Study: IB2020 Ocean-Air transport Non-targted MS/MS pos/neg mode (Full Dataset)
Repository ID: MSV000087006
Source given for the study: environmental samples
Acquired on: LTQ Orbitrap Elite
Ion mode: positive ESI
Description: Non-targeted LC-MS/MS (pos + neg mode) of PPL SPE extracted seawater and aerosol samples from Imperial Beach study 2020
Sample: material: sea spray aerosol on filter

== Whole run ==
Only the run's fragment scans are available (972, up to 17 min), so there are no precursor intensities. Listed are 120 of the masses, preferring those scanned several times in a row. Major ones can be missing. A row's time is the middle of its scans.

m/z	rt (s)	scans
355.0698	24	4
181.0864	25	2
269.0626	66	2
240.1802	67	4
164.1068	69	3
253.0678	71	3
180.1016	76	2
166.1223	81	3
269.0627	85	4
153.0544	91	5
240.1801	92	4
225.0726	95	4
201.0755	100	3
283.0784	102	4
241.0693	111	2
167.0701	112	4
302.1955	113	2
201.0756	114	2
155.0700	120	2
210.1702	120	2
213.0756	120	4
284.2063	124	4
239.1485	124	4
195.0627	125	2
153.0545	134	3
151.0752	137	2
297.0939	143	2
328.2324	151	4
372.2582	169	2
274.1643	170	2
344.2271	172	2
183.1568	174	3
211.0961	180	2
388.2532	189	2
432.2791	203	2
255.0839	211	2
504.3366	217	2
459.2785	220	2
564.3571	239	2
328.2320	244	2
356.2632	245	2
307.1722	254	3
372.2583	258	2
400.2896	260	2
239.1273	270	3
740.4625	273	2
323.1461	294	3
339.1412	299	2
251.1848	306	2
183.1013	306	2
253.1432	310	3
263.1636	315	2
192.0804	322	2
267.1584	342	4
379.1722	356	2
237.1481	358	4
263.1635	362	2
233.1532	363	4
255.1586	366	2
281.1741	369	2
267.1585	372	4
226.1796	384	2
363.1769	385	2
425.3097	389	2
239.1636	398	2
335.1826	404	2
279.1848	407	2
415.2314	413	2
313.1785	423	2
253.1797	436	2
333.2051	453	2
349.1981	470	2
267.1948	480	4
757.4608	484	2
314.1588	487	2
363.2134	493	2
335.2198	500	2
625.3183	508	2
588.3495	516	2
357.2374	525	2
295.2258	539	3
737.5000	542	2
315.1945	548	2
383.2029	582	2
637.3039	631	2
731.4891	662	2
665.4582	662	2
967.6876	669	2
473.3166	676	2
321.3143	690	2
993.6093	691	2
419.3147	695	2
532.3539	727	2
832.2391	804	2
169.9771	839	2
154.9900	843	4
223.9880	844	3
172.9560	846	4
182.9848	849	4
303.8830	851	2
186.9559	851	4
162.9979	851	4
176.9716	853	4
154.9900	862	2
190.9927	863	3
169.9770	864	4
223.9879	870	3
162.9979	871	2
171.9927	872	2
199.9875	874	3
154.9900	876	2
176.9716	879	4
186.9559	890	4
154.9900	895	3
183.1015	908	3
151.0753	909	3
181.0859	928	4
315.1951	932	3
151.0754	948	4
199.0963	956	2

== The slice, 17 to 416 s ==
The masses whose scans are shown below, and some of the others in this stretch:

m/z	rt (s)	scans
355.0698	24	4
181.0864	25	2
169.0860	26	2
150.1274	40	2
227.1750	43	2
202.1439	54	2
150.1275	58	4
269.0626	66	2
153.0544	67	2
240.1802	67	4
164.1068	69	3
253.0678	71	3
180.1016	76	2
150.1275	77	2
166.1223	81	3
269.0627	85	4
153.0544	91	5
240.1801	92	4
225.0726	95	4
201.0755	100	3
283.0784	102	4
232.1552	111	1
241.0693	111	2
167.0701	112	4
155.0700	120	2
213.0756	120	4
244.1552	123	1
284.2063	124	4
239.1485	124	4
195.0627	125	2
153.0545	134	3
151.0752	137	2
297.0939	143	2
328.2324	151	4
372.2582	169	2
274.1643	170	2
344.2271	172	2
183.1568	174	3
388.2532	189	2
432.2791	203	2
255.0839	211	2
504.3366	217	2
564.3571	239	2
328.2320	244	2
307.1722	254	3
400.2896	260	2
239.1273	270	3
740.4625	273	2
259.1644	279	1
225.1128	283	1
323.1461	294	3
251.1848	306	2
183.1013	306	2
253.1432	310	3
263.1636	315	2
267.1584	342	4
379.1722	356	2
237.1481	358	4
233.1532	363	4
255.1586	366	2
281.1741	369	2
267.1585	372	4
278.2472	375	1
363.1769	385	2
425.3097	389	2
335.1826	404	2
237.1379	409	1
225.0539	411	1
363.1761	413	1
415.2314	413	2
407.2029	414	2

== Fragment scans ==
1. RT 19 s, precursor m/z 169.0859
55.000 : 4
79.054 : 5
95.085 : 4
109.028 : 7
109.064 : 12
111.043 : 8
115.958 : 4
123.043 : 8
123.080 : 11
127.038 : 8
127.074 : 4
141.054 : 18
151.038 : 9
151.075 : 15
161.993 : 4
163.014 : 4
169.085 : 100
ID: Likely formula C9H12O3 ([M+H]+, ion C9H13O3+).
Assigned peaks:
169.085 precursor
151.075 C9H11O2+ (loss of H2O)
141.054 C7H9O3+ (loss of C2H4)
127.074 C7H11O2+ (loss of C2H2O)
127.038 C6H7O3+ (loss of C3H6)
123.080 C8H11O+ (loss of CH2O2)
123.043 C7H7O2+ (loss of C2H6O)
111.043 C6H7O2+ (loss of C3H6O)
109.064 C7H9O+ (loss of C2H4O2)
109.028 C6H5O2+ (loss of C3H8O)
95.085 C7H11+ (loss of C2H2O3)
79.054 C6H7+ (loss of C3H6O3)

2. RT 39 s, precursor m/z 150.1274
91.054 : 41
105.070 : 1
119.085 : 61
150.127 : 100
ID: The ion is C10H16N+.
Assigned peaks:
150.127 precursor
119.085 C9H11+ (loss of CH5N)
91.054 C7H7+ (loss of C3H9N)

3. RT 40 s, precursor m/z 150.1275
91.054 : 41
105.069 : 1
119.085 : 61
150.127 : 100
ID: The ion is C10H16N+. Likely class: Benzene and substituted derivatives.
Assigned peaks:
150.127 precursor
119.085 C9H11+ (loss of CH5N)
91.054 C7H7+ (loss of C3H9N)

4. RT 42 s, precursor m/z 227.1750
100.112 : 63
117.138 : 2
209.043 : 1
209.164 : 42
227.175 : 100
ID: The ion is C12H23N2O2+.
Assigned peaks:
227.175 precursor
209.164 C12H21N2O+ (loss of H2O)
100.112 C6H14N+

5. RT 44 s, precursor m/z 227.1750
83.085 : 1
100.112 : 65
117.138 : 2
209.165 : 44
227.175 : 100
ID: The ion is C12H23N2O2+.
Assigned peaks:
227.175 precursor
209.165 C12H21N2O+ (loss of H2O)
100.112 C6H14N+

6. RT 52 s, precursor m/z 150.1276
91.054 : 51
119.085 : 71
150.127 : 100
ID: The ion is C10H16N+.
Assigned peaks:
150.127 precursor
119.085 C9H11+ (loss of CH5N)
91.054 C7H7+ (loss of C3H9N)

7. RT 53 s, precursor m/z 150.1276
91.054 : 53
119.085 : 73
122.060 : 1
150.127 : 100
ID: The ion is C10H16N+. Likely class: Benzene and substituted derivatives.
Assigned peaks:
150.127 precursor
119.085 C9H11+ (loss of CH5N)
91.054 C7H7+ (loss of C3H9N)

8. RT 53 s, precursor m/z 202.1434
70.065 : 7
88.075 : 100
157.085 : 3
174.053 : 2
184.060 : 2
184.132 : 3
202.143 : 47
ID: Tentative composition C10H20NO3+.
Assigned peaks:
202.143 precursor
88.075 C4H10NO+
70.065 C4H8N+

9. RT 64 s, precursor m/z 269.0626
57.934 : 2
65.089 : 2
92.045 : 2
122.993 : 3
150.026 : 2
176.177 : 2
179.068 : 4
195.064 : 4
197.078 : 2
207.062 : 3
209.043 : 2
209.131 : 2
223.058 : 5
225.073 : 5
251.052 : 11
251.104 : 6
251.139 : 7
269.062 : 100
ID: Likely formula C10H14O7 ([M+Na]+, ion C10H14NaO7+).
Assigned peaks:
269.062 precursor
251.052 C10H12NaO6+ (loss of H2O)
225.073 C9H14NaO5+ (loss of CO2)
209.043 C10H9O5+
207.062 C9H12NaO4+ (loss of CH2O3)
197.078 C8H14NaO4+ (loss of C2O3)
195.064 C10H11O4+
179.068 C8H12NaO3+ (loss of C2H2O4)

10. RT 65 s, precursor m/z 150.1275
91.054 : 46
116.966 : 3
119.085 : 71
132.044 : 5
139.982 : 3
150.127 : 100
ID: The ion is C10H16N+.
Assigned peaks:
150.127 precursor
119.085 C9H11+ (loss of CH5N)
91.054 C7H7+ (loss of C3H9N)

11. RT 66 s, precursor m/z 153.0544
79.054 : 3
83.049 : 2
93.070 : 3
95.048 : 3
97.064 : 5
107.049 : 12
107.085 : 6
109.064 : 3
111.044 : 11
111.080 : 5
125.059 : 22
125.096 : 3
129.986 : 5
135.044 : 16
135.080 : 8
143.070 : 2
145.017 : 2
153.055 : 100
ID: The ion is C8H9O3+.
Assigned peaks:
153.055 precursor
135.044 C8H7O2+ (loss of H2O)
125.059 C7H9O2+ (loss of CO)
111.044 C6H7O2+ (loss of C2H2O)
109.064 C7H9O+ (loss of CO2)
107.049 C7H7O+ (loss of CH2O2)
97.064 C6H9O+ (loss of C2O2)
95.048 C6H7O+ (loss of C2H2O2)
83.049 C5H7O+ (loss of C3H2O2)
79.054 C6H7+ (loss of C2H2O3)

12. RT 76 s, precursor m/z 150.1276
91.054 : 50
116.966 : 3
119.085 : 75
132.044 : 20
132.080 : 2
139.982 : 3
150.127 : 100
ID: The ion is C10H16N+.
Assigned peaks:
150.127 precursor
119.085 C9H11+ (loss of CH5N)
91.054 C7H7+ (loss of C3H9N)

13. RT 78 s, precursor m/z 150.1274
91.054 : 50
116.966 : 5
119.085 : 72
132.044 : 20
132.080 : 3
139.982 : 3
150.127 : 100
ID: The ion is C10H16N+.
Assigned peaks:
150.127 precursor
119.085 C9H11+ (loss of CH5N)
91.054 C7H7+ (loss of C3H9N)

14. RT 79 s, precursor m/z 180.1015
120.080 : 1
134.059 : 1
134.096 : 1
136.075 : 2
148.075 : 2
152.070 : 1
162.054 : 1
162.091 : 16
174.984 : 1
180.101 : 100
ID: Likely formula C10H13NO2 ([M+H]+, ion C10H14NO2+).
Chance of each structure for C10H13NO2 [M+H]+:
fusaric acid, CCCCc1ccc(C(=O)O)nc1: 0.07
CC(O)=C1CC(=O)C2=C1CCCN2: 0.06
something else: 0.87
Assigned peaks:
180.101 precursor
162.091 C10H12NO+ (loss of H2O)
152.070 C8H10NO2+ (loss of C2H4)
148.075 C9H10NO+ (loss of CH4O)
136.075 C8H10NO+ (loss of C2H4O)
134.096 C9H12N+ (loss of CH2O2)
120.080 C8H10N+ (loss of C2H4O2)

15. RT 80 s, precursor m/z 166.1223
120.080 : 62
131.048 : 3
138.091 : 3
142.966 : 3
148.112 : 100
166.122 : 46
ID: The ion is C10H16NO+.
Assigned peaks:
166.122 precursor
148.112 C10H14N+ (loss of H2O)
120.080 C8H10N+ (loss of C2H6O)

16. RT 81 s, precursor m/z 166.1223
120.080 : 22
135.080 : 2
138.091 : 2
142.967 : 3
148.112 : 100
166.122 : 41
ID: The ion is C10H16NO+.
Assigned peaks:
166.122 precursor
148.112 C10H14N+ (loss of H2O)
120.080 C8H10N+ (loss of C2H6O)

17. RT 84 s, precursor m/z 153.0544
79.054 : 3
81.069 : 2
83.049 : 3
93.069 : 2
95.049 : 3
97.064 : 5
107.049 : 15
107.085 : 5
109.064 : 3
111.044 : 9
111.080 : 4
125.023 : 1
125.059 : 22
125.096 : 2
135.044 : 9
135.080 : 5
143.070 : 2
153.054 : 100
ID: The ion is C8H9O3+.
Assigned peaks:
153.054 precursor
135.044 C8H7O2+ (loss of H2O)
125.059 C7H9O2+ (loss of CO)
125.023 C6H5O3+ (loss of C2H4)
111.044 C6H7O2+ (loss of C2H2O)
109.064 C7H9O+ (loss of CO2)
107.049 C7H7O+ (loss of CH2O2)
97.064 C6H9O+ (loss of C2O2)
95.049 C6H7O+ (loss of C2H2O2)
83.049 C5H7O+ (loss of C3H2O2)
81.069 C6H9+ (loss of C2O3)
79.054 C6H7+ (loss of C2H2O3)

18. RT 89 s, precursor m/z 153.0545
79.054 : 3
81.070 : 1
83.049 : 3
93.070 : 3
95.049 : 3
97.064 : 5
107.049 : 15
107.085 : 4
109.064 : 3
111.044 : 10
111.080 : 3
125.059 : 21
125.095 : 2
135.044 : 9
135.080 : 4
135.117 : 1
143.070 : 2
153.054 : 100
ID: The ion is C8H9O3+.
Assigned peaks:
153.054 precursor
135.044 C8H7O2+ (loss of H2O)
125.059 C7H9O2+ (loss of CO)
111.044 C6H7O2+ (loss of C2H2O)
109.064 C7H9O+ (loss of CO2)
107.049 C7H7O+ (loss of CH2O2)
97.064 C6H9O+ (loss of C2O2)
95.049 C6H7O+ (loss of C2H2O2)
83.049 C5H7O+ (loss of C3H2O2)
81.070 C6H9+ (loss of C2O3)
79.054 C6H7+ (loss of C2H2O3)

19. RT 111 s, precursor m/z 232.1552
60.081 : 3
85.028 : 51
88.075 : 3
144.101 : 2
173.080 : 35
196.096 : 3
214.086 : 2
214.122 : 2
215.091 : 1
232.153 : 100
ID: Small ions: 173.080 C8H13O4+, 88.075 C4H10NO+, 85.028 C4H5O2+. Commonly read as 85.028 (the acylcarnitine marker), though other structures fit. No formula scored well. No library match.

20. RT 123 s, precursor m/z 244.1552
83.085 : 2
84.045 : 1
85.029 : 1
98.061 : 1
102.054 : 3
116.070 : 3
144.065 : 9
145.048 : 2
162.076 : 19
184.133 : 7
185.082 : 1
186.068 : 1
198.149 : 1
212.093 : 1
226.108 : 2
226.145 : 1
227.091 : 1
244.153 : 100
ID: Small ions: 162.076 C6H12NO4+, 144.065 C6H10NO3+, 116.070 C5H10NO2+, 102.054 C4H8NO2+, 85.029 C4H5O2+, 83.085 C6H11+. No formula scored well. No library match.

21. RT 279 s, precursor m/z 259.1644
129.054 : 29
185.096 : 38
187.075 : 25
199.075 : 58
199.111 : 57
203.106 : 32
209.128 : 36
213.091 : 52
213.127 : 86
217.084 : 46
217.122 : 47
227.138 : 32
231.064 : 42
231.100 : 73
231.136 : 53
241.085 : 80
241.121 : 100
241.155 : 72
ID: Losses from the precursor: H2O to 241.155, CH4O to 227.138. Small ions: 129.054 C6H9O3+. No formula scored well. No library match.

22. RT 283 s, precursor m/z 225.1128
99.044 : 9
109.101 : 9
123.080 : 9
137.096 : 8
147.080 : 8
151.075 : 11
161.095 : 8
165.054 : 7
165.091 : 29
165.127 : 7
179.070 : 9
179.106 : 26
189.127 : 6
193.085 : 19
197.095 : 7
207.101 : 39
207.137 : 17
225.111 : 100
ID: Losses from the precursor: H2O to 207.101, CH2O2 to 179.106, C2H6O to 179.070. Small ions: 165.127 C11H17O+, 165.091 C10H13O2+, 151.075 C9H11O2+, 137.096 C9H13O+, 123.080 C8H11O+, 109.101 C8H13+, 99.044 C5H7O2+. No formula scored well. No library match.

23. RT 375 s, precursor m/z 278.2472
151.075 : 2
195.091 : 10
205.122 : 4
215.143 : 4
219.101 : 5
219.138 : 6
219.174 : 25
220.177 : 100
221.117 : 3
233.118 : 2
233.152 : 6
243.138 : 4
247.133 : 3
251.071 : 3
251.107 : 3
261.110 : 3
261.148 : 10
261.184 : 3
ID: The ion is C18H32NO+. This scan alone may not settle the call. Some main peaks are unassigned, so the spectrum may be mixed.

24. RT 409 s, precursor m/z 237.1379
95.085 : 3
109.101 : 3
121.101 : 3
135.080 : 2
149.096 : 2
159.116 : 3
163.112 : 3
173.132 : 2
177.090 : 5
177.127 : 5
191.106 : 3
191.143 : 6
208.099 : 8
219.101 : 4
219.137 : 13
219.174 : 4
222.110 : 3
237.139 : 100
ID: Small ions: 173.132 C13H17+. No formula scored well. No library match.

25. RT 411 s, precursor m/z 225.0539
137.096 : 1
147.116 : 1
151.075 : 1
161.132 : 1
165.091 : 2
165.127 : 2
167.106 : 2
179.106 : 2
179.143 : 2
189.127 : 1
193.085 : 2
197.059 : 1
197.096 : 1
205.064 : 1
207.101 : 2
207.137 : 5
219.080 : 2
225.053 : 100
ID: Losses from the precursor: CO to 197.059. Small ions: 151.075 C9H11O2+. No formula scored well. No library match.

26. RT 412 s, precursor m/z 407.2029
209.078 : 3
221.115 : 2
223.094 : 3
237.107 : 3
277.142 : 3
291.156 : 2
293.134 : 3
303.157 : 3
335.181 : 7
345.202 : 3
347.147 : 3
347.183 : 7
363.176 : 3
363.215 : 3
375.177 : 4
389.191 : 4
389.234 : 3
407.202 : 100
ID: Likely formula C20H32O7 ([M+Na]+, ion C20H32NaO7+).
Assigned peaks:
407.202 precursor
389.191 C20H30NaO6+ (loss of H2O)
375.177 C19H28NaO6+ (loss of CH4O)
363.176 C18H28NaO6+ (loss of C2H4O)
347.183 C18H28NaO5+ (loss of C2H4O2)
345.202 C19H30NaO4+ (loss of CH2O3)
335.181 C17H28NaO5+ (loss of C3H4O2)
303.157 C18H23O4+
293.134 C14H22NaO5+
291.156 C15H24NaO4+
277.142 C16H21O4+
223.094 C10H16NaO4+
221.115 C11H18NaO3+
209.078 C9H14NaO4+

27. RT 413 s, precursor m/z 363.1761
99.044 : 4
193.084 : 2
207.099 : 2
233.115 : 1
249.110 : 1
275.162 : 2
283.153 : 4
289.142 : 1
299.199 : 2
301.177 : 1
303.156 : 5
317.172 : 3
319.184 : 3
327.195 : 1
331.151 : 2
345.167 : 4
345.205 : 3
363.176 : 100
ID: Tentative composition C18H28NaO6+. This scan alone may not settle the call.
Assigned peaks:
363.176 precursor
331.151 C17H24NaO5+ (loss of CH4O)
317.172 C17H26NaO4+ (loss of CH2O2)
303.156 C16H24NaO4+ (loss of C2H4O2)
301.177 C17H26NaO3+ (loss of CH2O3)
289.142 C17H21O4+
283.153 C15H23O5+ (loss of C3H5NaO)
249.110 C12H18NaO4+
207.099 C10H16NaO3+
193.084 C9H14NaO3+
99.044 C5H7O2+

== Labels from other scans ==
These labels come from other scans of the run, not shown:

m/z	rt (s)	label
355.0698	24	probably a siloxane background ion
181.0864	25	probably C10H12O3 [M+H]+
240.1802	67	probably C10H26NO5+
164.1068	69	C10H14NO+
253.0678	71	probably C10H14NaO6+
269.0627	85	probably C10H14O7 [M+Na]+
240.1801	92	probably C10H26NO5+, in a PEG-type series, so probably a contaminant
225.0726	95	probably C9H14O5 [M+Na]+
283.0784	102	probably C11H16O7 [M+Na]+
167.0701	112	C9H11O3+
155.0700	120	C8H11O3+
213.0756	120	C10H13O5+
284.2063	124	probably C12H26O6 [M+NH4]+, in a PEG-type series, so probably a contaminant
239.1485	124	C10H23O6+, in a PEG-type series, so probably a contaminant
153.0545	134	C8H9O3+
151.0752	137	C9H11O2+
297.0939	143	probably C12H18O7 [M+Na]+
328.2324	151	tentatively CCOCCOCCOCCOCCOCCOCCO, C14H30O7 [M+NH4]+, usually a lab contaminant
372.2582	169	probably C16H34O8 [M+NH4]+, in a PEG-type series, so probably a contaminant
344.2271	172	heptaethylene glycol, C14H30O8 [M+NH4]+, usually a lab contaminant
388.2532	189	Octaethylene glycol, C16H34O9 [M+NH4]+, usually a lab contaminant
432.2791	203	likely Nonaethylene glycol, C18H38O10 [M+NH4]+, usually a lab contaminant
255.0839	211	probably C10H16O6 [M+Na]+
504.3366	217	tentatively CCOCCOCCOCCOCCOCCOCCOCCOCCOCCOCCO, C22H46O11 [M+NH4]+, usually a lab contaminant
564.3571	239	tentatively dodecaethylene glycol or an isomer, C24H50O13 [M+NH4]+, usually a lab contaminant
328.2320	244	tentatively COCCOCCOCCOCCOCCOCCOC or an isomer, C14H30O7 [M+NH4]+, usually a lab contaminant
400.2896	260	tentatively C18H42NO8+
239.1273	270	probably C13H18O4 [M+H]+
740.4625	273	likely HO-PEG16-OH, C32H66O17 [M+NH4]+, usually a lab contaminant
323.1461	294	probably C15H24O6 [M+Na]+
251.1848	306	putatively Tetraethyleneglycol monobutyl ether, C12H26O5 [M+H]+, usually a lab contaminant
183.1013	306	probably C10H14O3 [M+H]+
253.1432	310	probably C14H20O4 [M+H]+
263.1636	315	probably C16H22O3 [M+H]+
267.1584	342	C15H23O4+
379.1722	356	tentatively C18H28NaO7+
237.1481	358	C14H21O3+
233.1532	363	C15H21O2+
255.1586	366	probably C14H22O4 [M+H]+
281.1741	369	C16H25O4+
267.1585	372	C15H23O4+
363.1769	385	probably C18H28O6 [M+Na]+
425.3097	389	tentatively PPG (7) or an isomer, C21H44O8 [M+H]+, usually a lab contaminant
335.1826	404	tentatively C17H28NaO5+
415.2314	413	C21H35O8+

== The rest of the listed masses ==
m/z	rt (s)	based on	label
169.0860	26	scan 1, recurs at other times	probably C9H12O3 [M+H]+ (perhaps background, or a peak's tail)
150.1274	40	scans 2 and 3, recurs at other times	C10H16N+ (perhaps background, or a peak's tail)
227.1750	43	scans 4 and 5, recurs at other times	C12H23N2O2+ (perhaps background, or a peak's tail)
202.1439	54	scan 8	tentatively C10H20NO3+
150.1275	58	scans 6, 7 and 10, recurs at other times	C10H16N+ (perhaps background, or a peak's tail)
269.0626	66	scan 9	probably C10H14O7 [M+Na]+
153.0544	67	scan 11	C8H9O3+
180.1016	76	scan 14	probably C10H13NO2 [M+H]+
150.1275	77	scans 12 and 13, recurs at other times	C10H16N+ (perhaps background, or a peak's tail)
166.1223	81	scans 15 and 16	C10H16NO+
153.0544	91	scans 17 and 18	C8H9O3+
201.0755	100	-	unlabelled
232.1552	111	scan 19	unlabelled
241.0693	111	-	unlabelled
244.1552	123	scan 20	unlabelled
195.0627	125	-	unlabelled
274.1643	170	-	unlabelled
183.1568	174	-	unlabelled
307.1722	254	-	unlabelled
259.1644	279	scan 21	unlabelled
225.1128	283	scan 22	unlabelled
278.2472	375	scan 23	probably C18H32NO+ (the spectrum may be mixed)
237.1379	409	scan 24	unlabelled
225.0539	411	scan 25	unlabelled
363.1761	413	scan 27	tentatively C18H28NaO6+
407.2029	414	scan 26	probably C20H32O7 [M+Na]+